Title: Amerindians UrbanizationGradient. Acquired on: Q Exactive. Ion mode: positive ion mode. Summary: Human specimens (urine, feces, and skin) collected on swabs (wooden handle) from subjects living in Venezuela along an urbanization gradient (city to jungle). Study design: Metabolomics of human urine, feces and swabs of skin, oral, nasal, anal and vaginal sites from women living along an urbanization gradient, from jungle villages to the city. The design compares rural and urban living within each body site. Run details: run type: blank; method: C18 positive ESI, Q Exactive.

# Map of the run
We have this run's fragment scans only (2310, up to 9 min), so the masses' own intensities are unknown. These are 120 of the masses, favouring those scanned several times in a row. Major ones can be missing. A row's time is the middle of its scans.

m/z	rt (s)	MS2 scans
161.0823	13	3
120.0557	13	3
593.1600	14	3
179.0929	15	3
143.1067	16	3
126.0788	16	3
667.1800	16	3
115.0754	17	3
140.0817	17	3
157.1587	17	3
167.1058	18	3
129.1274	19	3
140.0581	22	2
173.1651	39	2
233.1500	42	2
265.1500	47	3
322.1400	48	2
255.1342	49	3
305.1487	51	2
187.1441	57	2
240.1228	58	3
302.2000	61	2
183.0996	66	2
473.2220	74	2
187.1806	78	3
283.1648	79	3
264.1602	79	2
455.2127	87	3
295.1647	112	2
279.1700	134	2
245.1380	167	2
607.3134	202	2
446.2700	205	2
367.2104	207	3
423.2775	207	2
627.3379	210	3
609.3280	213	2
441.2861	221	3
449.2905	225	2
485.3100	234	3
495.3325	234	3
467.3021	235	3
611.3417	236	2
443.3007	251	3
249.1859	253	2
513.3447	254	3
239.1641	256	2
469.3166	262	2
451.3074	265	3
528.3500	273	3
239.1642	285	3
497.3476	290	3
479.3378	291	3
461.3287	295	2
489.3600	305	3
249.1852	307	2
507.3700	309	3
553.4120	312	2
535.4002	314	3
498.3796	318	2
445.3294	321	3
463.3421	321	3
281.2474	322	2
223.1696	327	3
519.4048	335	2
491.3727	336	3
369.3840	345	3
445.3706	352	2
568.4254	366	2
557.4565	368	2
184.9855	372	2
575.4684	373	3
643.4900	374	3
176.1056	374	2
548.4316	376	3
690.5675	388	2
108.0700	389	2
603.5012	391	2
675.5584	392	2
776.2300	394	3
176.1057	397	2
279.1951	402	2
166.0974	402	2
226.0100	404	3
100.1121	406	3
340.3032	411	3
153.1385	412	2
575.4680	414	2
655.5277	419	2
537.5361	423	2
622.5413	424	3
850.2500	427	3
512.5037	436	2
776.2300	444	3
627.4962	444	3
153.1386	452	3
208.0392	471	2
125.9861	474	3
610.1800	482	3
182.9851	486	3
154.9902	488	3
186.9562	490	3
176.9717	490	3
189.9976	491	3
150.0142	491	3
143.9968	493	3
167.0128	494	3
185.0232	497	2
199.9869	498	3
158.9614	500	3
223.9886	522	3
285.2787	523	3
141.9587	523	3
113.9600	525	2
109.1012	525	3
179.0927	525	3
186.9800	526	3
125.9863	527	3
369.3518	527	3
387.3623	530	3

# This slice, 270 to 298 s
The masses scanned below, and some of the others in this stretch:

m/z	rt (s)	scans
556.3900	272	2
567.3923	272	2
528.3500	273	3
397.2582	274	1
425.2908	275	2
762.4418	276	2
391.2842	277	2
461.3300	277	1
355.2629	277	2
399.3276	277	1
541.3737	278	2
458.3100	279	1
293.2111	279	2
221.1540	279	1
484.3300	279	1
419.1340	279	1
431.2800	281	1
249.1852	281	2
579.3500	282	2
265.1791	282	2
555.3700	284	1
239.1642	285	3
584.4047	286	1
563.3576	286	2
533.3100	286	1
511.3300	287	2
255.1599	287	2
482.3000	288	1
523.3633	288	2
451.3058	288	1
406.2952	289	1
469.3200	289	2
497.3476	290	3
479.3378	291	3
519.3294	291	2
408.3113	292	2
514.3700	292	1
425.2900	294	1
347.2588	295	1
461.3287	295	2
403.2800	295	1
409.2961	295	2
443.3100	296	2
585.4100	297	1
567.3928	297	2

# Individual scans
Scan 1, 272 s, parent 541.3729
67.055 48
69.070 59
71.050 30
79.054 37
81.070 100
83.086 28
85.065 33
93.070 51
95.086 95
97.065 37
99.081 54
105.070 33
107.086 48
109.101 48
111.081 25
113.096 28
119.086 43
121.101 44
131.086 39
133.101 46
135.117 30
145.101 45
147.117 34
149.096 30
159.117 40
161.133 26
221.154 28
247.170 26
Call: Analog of 2alpha,3beta,12alpha,21,24(R),25-Hexahydroxylanost-8-ene (CC(C)(O)C(O)CCC(CO)C1CCC2(C)C3=C(CC(O)C12C)C1(C)CC(O)C(O)C(C)(C)C1CC3); mass difference +31.9898, +O2. Formula C30H52O8, [M+H]+. The scaffold is a hypothesis.

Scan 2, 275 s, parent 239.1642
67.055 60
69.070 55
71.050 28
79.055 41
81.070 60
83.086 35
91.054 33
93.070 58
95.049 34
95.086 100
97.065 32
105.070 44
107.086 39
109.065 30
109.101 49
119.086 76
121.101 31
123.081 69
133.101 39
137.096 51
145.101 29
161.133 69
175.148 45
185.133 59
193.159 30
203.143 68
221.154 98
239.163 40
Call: Ion formula C14H23O3+; adduct and structure open.

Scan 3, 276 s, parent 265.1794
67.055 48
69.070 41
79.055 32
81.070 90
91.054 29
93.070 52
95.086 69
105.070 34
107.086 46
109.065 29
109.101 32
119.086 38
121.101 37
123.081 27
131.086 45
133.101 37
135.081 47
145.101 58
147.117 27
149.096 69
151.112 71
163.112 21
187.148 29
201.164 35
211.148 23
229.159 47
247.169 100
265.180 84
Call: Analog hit: FA 18:2;O3 | [M+H-2H2O]+ | delta -28.0313 | -C2H4. Ion formula C16H25O3+. The formula is firmer than the structure.

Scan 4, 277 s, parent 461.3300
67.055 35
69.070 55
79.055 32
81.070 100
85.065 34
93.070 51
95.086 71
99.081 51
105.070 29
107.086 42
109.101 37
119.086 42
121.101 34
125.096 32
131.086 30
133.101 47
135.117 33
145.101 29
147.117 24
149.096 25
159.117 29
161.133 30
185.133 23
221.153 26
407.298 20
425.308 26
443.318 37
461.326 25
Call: Ion formula C28H45O5+; adduct and structure open.

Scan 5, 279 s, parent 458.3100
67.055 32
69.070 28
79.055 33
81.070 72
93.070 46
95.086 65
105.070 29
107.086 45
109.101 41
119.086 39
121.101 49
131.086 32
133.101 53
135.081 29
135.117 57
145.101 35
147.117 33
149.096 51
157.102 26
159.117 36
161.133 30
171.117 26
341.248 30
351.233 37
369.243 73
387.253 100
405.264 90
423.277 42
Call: Tentative composition C24H44NO7+. This ion alone may not settle the call.

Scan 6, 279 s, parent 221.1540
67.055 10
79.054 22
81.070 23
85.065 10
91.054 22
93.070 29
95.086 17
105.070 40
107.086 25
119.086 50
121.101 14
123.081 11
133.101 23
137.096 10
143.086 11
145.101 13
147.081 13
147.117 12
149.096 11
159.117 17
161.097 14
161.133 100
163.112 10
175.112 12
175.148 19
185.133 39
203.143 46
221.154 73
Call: Ion formula C14H21O2+; adduct and structure open.

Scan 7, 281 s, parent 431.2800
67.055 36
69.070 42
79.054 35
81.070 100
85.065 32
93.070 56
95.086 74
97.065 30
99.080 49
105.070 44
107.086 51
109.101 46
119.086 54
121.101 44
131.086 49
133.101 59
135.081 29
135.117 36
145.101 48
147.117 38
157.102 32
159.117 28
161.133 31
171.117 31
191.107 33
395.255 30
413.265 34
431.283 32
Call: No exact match. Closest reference: Bufalin, CC12CCC(O)CC1CCC1C2CCC2(C)C(c3ccc(=O)oc3)CCC12O ([M+H]+ 387.2530), shifted by +44.0262 (+C2H4O). So [M+H]+ of C26H38O5. Treat the relationship as a lead only.

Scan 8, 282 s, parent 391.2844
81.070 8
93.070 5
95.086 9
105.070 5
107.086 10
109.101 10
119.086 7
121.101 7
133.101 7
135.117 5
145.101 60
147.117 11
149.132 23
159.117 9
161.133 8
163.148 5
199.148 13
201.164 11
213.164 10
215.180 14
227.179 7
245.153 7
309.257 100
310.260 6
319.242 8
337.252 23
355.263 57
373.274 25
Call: Putatively 12-Ketolithocholic acid (C24H38O4, [M+H]+): CC(CCC(=O)O)C1CCC2C3CCC4CC(O)CCC4(C)C3CC(=O)C12C

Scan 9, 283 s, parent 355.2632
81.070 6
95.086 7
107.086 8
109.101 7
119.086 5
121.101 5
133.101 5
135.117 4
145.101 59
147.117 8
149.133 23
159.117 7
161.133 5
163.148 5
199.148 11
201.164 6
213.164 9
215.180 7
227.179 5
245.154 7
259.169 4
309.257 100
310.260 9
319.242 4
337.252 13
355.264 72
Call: Ion formula C24H35O2+; adduct and structure open. Possibly formed in the source.

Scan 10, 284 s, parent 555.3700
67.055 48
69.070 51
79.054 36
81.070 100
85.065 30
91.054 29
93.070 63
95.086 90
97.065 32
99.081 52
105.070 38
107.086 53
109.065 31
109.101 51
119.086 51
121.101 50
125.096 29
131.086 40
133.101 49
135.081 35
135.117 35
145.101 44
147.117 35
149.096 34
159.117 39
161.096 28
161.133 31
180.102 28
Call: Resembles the [M+H]+ spectrum of Alisol C monoacetate (CC(=O)OC(CC(C)C1=C2CC(O)C3C4(C)CCC(=O)C(C)(C)C4CCC3(C)C2(C)CC1=O)C1OC1(C)C, m/z 529.3524); the precursor differs by +C2H2. Likely C34H50O6, observed as [M+H]+. The link is tentative.

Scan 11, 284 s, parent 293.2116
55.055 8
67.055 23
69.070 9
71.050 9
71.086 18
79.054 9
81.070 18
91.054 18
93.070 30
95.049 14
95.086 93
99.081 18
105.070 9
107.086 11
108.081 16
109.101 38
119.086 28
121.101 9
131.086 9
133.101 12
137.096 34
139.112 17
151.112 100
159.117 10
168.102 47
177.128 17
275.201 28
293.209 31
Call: Ion formula C18H29O3+; adduct and structure open.

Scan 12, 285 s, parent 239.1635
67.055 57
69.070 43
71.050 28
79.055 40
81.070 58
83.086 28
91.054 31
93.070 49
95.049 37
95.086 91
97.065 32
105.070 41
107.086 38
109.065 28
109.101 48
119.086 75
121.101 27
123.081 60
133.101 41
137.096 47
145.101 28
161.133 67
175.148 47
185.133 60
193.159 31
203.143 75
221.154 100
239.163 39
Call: Ion formula C14H23O3+; adduct and structure open.

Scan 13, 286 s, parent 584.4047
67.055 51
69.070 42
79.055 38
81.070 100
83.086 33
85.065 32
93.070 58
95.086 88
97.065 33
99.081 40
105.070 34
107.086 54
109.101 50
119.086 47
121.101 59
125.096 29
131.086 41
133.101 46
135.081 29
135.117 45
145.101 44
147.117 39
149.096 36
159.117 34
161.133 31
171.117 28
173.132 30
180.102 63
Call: Fragments with one fitting formula: 107.086 C8H11+, 95.086 C7H11+, 93.070 C7H9+, 81.070 C6H9+, 67.055 C5H7+. Tentative formulas, best first: C32H59NO6P+, score 0.21. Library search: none.

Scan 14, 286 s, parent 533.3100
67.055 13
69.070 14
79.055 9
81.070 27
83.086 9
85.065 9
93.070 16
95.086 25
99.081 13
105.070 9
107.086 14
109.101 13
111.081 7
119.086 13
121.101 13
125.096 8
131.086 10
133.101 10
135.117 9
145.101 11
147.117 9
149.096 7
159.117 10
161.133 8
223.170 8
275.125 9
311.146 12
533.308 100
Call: Likely formula C28H46O8 ([M+Na]+, ion C28H46NaO8+). This ion alone may not settle the call.

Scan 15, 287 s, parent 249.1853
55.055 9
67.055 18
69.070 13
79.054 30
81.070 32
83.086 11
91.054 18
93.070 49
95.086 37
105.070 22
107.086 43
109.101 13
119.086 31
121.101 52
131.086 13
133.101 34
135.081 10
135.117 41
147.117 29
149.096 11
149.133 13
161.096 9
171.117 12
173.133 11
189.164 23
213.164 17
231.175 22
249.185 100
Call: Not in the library, but it fragments like FA 20:4 offset by -56.0626 = -C4H8. Likely C16H24O2, observed as [M+H]+. Suggests C4H8 fewer (shorter chain). The scaffold is a hypothesis.

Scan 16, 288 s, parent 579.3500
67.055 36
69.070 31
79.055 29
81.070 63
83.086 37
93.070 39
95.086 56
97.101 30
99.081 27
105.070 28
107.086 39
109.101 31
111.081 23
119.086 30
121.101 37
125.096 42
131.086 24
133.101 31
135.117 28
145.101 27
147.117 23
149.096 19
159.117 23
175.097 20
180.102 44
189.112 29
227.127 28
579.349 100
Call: Fragments with one fitting formula: 107.086 C8H11+, 95.086 C7H11+, 93.070 C7H9+, 83.086 C6H11+, 81.070 C6H9+. Formula: undetermined. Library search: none.

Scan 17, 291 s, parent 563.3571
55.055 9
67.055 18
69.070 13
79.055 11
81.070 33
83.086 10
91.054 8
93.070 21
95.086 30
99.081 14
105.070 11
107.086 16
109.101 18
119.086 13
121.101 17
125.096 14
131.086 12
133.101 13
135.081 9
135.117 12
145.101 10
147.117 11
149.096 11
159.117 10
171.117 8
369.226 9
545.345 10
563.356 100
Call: Neutral losses: H2O to 545.345. Fragments with one fitting formula: 109.101 C8H13+, 95.086 C7H11+, 93.070 C7H9+, 81.070 C6H9+, 67.055 C5H7+. Tentative formulas, best first: C32H51O8+, score 0.80. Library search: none.

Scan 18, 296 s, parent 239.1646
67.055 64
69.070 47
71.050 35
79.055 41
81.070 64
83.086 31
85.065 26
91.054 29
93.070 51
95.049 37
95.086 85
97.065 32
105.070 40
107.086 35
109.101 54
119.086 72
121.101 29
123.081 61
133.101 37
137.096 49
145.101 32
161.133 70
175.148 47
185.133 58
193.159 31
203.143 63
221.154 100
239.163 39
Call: Ion formula C14H23O3+; adduct and structure open.

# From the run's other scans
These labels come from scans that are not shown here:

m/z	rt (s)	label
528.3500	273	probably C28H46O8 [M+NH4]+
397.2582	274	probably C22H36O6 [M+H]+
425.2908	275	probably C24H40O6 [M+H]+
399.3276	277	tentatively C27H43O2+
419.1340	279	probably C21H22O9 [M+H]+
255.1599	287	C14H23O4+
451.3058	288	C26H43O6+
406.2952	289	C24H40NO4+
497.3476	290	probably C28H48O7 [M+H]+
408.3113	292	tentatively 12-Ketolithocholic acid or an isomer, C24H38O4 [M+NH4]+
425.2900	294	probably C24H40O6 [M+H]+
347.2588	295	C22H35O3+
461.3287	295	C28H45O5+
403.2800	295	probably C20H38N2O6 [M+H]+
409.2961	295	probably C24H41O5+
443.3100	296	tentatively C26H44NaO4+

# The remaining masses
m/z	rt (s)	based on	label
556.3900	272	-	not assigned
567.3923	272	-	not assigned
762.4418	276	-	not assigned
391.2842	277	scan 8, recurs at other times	putatively 12-Ketolithocholic acid, C24H38O4 [M+H]+ (perhaps background, or a peak's tail)
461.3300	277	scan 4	C28H45O5+
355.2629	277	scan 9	C24H35O2+
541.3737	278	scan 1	probably C30H52O8 [M+H]+
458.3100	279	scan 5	tentatively C24H44NO7+
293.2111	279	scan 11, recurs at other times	C18H29O3+ (perhaps background, or a peak's tail)
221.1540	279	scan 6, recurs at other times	C14H21O2+ (perhaps background, or a peak's tail)
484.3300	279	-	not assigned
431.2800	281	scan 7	probably C26H38O5 [M+H]+
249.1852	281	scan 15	probably C16H24O2 [M+H]+
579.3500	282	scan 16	not assigned
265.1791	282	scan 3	C16H25O3+
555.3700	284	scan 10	probably C34H50O6 [M+H]+
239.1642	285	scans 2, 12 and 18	C14H23O3+
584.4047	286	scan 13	not assigned
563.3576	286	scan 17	not assigned
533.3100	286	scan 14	probably C28H46O8 [M+Na]+
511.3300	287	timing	probably [M+H]+ of the molecule that gives 533.3100 (C28H46O8)
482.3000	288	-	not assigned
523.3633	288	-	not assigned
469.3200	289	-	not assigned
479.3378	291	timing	probably [M+H-H2O]+ of the molecule that gives 497.3476 (C28H48O7)
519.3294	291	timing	probably [M+Na]+ of the molecule that gives 497.3476 (C28H48O7)
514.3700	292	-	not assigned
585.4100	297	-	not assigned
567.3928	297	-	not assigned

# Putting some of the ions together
- At 286 s, 2 masses probably come from one molecule, C28H46O8: 533.3100 [M+Na]+ and 511.3300 [M+H]+.
- At 290 s, 3 masses probably come from one molecule, C28H48O7: 497.3476 [M+H]+, 519.3294 [M+Na]+ and 479.3378 [M+H-H2O]+.